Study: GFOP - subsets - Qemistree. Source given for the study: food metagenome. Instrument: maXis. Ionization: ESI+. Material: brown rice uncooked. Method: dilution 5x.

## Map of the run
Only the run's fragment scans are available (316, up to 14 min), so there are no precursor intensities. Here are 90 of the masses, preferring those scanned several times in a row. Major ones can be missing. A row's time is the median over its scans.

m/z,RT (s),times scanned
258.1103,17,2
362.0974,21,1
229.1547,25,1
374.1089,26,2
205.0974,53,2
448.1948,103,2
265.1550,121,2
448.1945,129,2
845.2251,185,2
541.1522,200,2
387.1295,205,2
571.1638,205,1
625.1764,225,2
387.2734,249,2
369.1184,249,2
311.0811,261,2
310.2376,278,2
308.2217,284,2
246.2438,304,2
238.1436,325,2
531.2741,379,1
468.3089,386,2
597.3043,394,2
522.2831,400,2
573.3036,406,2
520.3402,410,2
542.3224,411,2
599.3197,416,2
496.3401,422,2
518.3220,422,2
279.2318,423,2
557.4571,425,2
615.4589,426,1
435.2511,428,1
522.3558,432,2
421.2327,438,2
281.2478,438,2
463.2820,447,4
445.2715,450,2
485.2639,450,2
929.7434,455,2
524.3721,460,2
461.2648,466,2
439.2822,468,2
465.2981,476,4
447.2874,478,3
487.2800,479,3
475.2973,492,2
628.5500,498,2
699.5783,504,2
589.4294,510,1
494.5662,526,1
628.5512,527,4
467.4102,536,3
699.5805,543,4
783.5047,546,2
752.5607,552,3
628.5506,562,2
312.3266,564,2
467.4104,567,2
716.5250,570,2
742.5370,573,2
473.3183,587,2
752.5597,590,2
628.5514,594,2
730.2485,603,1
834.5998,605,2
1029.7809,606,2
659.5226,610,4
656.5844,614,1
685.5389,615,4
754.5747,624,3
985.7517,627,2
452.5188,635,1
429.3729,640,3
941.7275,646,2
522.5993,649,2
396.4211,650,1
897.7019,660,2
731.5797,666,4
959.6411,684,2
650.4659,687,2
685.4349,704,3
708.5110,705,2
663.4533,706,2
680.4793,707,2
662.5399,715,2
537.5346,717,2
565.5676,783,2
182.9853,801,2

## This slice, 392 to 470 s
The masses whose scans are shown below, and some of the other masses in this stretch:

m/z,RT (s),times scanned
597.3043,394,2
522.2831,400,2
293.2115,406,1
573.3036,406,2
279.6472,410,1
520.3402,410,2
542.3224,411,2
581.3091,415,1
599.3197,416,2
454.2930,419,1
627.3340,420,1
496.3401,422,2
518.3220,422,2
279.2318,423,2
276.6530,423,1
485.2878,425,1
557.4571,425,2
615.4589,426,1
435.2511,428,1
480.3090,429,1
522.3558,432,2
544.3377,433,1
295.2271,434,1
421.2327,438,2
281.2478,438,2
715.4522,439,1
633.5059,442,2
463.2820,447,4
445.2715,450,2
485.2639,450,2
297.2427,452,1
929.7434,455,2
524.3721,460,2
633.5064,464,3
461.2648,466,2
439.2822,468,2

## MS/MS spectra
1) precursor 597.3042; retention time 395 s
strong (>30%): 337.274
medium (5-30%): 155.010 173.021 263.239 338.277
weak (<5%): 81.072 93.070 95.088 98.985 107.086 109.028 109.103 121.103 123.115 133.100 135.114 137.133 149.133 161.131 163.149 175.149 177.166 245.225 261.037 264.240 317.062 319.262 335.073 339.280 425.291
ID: A weak lead: LPI 18:2, C27H49O12P, [M+H]+.
Annotated peaks: 98.985 H4O4P+; 155.010 C3H8O5P+; 173.021 C3H10O6P+; 337.274 C21H37O3+

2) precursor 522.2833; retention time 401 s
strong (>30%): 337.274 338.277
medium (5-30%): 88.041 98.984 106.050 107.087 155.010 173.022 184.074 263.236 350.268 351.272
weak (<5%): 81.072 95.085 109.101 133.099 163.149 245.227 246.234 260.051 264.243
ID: Probably LPS 18:2, C24H44NO9P, as [M+H]+.
Annotated peaks: 95.085 C7H11+; 98.984 H4O4P+; 106.050 C3H8NO3+; 107.087 C8H11+; 109.101 C8H13+; 173.022 C3H10O6P+; 184.074 C5H15NO4P+; 245.227 C18H29+; 337.274 C21H37O3+

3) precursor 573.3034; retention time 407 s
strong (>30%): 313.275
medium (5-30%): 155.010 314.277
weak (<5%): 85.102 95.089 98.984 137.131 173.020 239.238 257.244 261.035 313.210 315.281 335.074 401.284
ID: Probably LPI 16:0, C25H49O12P, as [M+H]+.
Annotated peaks: 155.010 C3H8O5P+; 313.275 C19H37O3+

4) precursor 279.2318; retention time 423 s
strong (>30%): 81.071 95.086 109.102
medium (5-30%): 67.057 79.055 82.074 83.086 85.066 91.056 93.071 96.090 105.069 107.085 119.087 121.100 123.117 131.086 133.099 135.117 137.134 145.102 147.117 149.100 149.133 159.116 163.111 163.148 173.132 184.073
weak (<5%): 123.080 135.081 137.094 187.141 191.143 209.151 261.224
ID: Probably FA 18:3, C18H30O2, as [M+H]+.
Annotated peaks: 79.055 C6H7+; 83.086 C6H11+; 85.066 C5H9O+; 93.071 C7H9+; 95.086 C7H11+; 107.085 C8H11+; 109.102 C8H13+; 123.080 C8H11O+; 123.117 C9H15+; 131.086 C10H11+; 135.081 C9H11O+; 135.117 C10H15+; 145.102 C11H13+; 147.117 C11H15+; 149.133 C11H17+; 163.111 C11H15O+; 163.148 C12H19+; 191.143 C13H19O+ (loss of C5H12O)

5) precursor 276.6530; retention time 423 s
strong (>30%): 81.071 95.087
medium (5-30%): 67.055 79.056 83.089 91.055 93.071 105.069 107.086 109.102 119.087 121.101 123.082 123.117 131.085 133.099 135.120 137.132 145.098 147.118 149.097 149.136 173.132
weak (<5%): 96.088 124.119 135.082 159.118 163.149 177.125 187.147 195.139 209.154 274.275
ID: Low-mass fragments fit 67.055 C5H7+. No confident formula. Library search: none.

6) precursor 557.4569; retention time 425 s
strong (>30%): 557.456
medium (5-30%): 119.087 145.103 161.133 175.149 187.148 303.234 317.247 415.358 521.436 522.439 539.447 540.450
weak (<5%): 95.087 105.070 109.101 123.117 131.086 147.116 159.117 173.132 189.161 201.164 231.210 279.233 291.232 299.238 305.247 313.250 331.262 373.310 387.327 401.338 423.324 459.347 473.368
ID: Elutes with scan 4, and together they fit one molecule, C18H30O2, as [M+H]+ there and [2M+H]+ here. That would make the ion C36H61O4+.
Annotated peaks: 95.087 C7H11+; 105.070 C8H9+; 109.101 C8H13+; 119.087 C9H11+; 123.117 C9H15+; 131.086 C10H11+; 159.117 C12H15+; 161.133 C12H17+; 173.132 C13H17+; 175.149 C13H19+; 187.148 C14H19+; 201.164 C15H21+; 279.233 C18H31O2+; 291.232 C19H31O2+; 299.238 C21H31O+; 305.247 C20H33O2+; 373.310 C25H41O2+; 387.327 C26H43O2+; 415.358 C28H47O2+; 459.347 C29H47O4+ (loss of C7H14); 521.436 C36H57O2+ (loss of 2 H2O); 539.447 C36H59O3+ (loss of H2O); 557.456 precursor

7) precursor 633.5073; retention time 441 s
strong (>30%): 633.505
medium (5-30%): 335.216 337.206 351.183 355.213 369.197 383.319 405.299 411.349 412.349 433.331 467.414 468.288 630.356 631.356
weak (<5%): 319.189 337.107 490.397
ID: Ion formula probably C37H70NaO6+.

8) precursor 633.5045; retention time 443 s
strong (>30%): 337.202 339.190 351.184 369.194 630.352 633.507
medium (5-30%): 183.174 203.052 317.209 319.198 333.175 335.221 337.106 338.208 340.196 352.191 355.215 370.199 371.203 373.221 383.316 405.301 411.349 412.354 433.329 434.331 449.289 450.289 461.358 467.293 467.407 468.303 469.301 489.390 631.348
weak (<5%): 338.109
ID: Ion formula probably C37H70NaO6+. A better scan would help confirm this.

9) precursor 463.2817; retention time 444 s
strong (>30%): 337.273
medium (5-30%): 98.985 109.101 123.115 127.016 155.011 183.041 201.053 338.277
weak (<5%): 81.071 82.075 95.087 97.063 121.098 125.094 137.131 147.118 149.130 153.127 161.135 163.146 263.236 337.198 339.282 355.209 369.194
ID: [M+H]+ of C23H43O7P; a weak lead is CCCCCC=CCC=CCCCCCCCC(=O)OCC(O)COP(=O)(O)OCC or something close to it. Class: Glycerophospholipids.
Annotated peaks: 81.071 C6H9+; 98.985 H4O4P+; 109.101 C8H13+; 127.016 C2H8O4P+; 147.118 C11H15+; 155.011 C3H8O5P+; 201.053 C5H14O6P+; 337.273 C21H37O3+
Structure candidates for C23H43O7P [M+H]+, most likely first: 41% CCCCCC=CCC=CCCCCCCCC(=O)OCC(O)COP(=O)(O)OCC; 5% CCCCCC=CCC=CCCCCCCCC(=O)OC(CO)COP(=O)(O)OCC (in silico); 54% other

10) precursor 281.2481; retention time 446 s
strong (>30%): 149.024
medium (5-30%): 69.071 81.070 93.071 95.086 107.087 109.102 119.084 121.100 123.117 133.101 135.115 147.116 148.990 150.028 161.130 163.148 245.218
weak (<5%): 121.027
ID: Low-mass fragments fit 163.148 C12H19+, 123.117 C9H15+, 109.102 C8H13+, 95.086 C7H11+, 81.070 C6H9+. No confident formula. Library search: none.

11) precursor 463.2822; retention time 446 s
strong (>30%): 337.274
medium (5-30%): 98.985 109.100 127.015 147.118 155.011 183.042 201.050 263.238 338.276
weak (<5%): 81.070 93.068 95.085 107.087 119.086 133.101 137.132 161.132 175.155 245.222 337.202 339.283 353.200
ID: [M+H]+ of C23H43O7P; a weak lead is CCCCCC=CCC=CCCCCCCCC(=O)OCC(O)COP(=O)(O)OCC or something close to it. Class: Glycerophospholipids.
Annotated peaks: 81.070 C6H9+; 95.085 C7H11+; 98.985 H4O4P+; 119.086 C9H11+; 127.015 C2H8O4P+; 137.132 C10H17+; 155.011 C3H8O5P+; 183.042 C5H12O5P+; 263.238 C18H31O+; 337.274 C21H37O3+
Structure candidates for C23H43O7P [M+H]+, most likely first: 41% CCCCCC=CCC=CCCCCCCCC(=O)OCC(O)COP(=O)(O)OCC; 5% CCCCCC=CCC=CCCCCCCCC(=O)OC(CO)COP(=O)(O)OCC (in silico); 54% other

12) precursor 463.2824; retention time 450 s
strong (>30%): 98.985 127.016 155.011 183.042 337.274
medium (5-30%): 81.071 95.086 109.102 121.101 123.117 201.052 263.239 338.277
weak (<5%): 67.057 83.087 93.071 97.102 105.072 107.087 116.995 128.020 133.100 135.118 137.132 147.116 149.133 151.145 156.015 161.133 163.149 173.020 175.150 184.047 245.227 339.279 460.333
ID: [M+H]+ of C23H43O7P; a weak lead is CCCCCC=CCC=CCCCCCCCC(=O)OCC(O)COP(=O)(O)OCC or something close to it. Class: Glycerophospholipids.
Annotated peaks: 93.071 C7H9+; 95.086 C7H11+; 98.985 H4O4P+; 109.102 C8H13+; 121.101 C9H13+; 123.117 C9H15+; 127.016 C2H8O4P+; 135.118 C10H15+; 155.011 C3H8O5P+; 183.042 C5H12O5P+; 201.052 C5H14O6P+; 337.274 C21H37O3+
Structure candidates for C23H43O7P [M+H]+, most likely first: 41% CCCCCC=CCC=CCCCCCCCC(=O)OCC(O)COP(=O)(O)OCC; 5% CCCCCC=CCC=CCCCCCCCC(=O)OC(CO)COP(=O)(O)OCC (in silico); 54% other

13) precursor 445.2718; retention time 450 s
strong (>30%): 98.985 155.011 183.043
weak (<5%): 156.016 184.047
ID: Elutes with scan 9, and together they fit one molecule, C23H43O7P, as [M+H]+ there and [M+H-H2O]+ here. So this ion is probably C23H42O6P+.
Annotated peaks: 98.985 H4O4P+; 155.011 C3H8O5P+; 183.043 C5H12O5P+

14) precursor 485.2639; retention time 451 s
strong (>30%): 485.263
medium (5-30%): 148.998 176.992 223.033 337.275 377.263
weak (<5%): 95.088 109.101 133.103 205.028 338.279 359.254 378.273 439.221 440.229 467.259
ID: Comes out with scan 9, and the two masses fit one molecule, C23H43O7P, as [M+H]+ there and [M+Na]+ here. [M+Na]+ of C23H43O7P; a weak lead is CCCCCC=CCC=CCCCCCCCC(=O)OCC(O)COP(=O)(O)OCC or something close to it. Class: Glycerophospholipids.
Annotated peaks: 109.101 C8H13+; 148.998 C2H7NaO4P+; 176.992 C3H7NaO5P+; 337.275 C21H37O3+; 485.263 precursor

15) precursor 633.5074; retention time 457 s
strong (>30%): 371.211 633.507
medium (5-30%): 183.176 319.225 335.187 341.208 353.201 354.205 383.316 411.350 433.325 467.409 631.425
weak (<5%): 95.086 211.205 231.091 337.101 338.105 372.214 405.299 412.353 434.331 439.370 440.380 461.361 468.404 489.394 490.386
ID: Ion formula probably C37H70NaO6+.

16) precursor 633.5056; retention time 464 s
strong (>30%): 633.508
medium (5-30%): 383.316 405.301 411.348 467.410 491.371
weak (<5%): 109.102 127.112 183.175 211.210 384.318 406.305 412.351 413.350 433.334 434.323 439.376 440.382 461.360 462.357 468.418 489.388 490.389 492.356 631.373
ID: Ion formula probably C37H70NaO6+.
Annotated peaks: 109.102 C8H13+; 127.112 C8H15O+; 183.175 C12H23O+; 383.316 C23H43O4+; 411.348 C25H47O4+; 439.376 C25H52NaO4+; 461.360 C27H50NaO4+; 467.410 C29H55O4+; 491.371 C28H52NaO5+; 633.508 precursor

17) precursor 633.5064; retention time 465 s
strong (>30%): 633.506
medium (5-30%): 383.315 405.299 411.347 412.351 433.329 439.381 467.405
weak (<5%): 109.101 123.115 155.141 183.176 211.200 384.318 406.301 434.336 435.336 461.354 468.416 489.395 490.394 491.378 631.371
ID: Ion formula probably C37H70NaO6+. A better scan would help confirm this.

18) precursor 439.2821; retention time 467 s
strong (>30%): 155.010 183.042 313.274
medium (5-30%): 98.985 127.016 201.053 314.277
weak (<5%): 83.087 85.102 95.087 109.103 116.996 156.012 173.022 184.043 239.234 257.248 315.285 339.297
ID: [M+H]+ of C21H43O7P; a weak lead is CCCCCCCCCCCCCCCC(=O)OCC(O)COP(=O)(O)OCC or something close to it. Class: Glycerophospholipids.
Annotated peaks: 98.985 H4O4P+; 127.016 C2H8O4P+; 155.010 C3H8O5P+; 183.042 C5H12O5P+; 201.053 C5H14O6P+; 313.274 C19H37O3+

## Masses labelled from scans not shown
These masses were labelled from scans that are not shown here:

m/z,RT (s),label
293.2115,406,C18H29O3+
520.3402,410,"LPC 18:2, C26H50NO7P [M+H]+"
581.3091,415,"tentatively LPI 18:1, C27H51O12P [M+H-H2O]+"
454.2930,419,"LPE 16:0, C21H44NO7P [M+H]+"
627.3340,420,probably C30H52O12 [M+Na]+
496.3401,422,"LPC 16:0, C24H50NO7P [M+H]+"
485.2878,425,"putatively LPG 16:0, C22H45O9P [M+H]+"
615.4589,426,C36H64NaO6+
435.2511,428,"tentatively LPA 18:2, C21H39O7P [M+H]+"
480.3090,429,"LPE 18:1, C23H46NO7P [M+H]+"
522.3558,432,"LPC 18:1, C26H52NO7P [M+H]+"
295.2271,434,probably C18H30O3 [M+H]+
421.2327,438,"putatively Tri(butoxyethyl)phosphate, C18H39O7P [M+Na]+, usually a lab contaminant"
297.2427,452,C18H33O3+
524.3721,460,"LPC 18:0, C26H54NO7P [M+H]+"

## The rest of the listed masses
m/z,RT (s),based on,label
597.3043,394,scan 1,"tentatively LPI 18:2, C27H49O12P [M+H]+"
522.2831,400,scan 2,"likely LPS 18:2, C24H44NO9P [M+H]+"
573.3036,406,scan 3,"likely LPI 16:0, C25H49O12P [M+H]+"
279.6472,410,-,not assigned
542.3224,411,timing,probably [M+Na]+ of the molecule that gives 520.3402 (LPC 18:2)
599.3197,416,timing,probably [M+H]+ of the molecule that gives 581.3091 (tentatively LPI 18:1)
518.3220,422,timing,probably [M+Na]+ of the molecule that gives 496.3401 (LPC 16:0)
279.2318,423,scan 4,"likely FA 18:3, C18H30O2 [M+H]+"
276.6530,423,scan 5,not assigned
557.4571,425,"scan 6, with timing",probably [2M+H]+ of the molecule that gives 279.2318 (likely FA 18:3)
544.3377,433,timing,probably [M+Na]+ of the molecule that gives 522.3558 (LPC 18:1)
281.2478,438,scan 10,not assigned
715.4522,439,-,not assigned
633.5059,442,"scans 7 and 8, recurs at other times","tentatively C37H70NaO6+ (perhaps background, or a peak's tail)"
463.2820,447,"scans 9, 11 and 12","tentatively CCCCCC=CCC=CCCCCCCCC(=O)OCC(O)COP(=O)(O)OCC or an isomer, C23H43O7P [M+H]+"
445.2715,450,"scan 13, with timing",probably [M+H-H2O]+ of the molecule that gives 463.2820 (tentatively CCCCCC=CCC=CCCCCCCCC(=O)OCC(O)COP(=O)(O)OCC or an isomer)
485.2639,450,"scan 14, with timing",probably [M+Na]+ of the molecule that gives 463.2820 (tentatively CCCCCC=CCC=CCCCCCCCC(=O)OCC(O)COP(=O)(O)OCC or an isomer)
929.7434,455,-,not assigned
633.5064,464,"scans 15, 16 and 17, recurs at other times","tentatively C37H70NaO6+ (perhaps background, or a peak's tail)"
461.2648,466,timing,probably [M+Na]+ of the molecule that gives 439.2822 (tentatively CCCCCCCCCCCCCCCC(=O)OCC(O)COP(=O)(O)OCC or an isomer)
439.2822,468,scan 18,"tentatively CCCCCCCCCCCCCCCC(=O)OCC(O)COP(=O)(O)OCC or an isomer, C21H43O7P [M+H]+"

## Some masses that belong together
- At 410 s, 2 masses probably come from one molecule, LPC 18:2 (C26H50NO7P): 520.3402 [M+H]+ and 542.3224 [M+Na]+.
- At 415 s, 2 masses probably come from one molecule, tentatively LPI 18:1 (C27H51O12P): 581.3091 [M+H-H2O]+ and 599.3197 [M+H]+.
- At 422 s, 2 masses probably come from one molecule, LPC 16:0 (C24H50NO7P): 496.3401 [M+H]+ and 518.3220 [M+Na]+.
- At 423 s, 2 masses probably come from one molecule, likely FA 18:3 (C18H30O2): 279.2318 [M+H]+ and 557.4571 [2M+H]+.
- At 432 s, 2 masses probably come from one molecule, LPC 18:1 (C26H52NO7P): 522.3558 [M+H]+ and 544.3377 [M+Na]+.
- At 447 s, 3 masses probably come from one molecule, tentatively CCCCCC=CCC=CCCCCCCCC(=O)OCC(O)COP(=O)(O)OCC or an isomer (C23H43O7P): 463.2820 [M+H]+, 485.2639 [M+Na]+ and 445.2715 [M+H-H2O]+.
- At 468 s, 2 masses probably come from one molecule, tentatively CCCCCCCCCCCCCCCC(=O)OCC(O)COP(=O)(O)OCC or an isomer (C21H43O7P): 439.2822 [M+H]+ and 461.2648 [M+Na]+.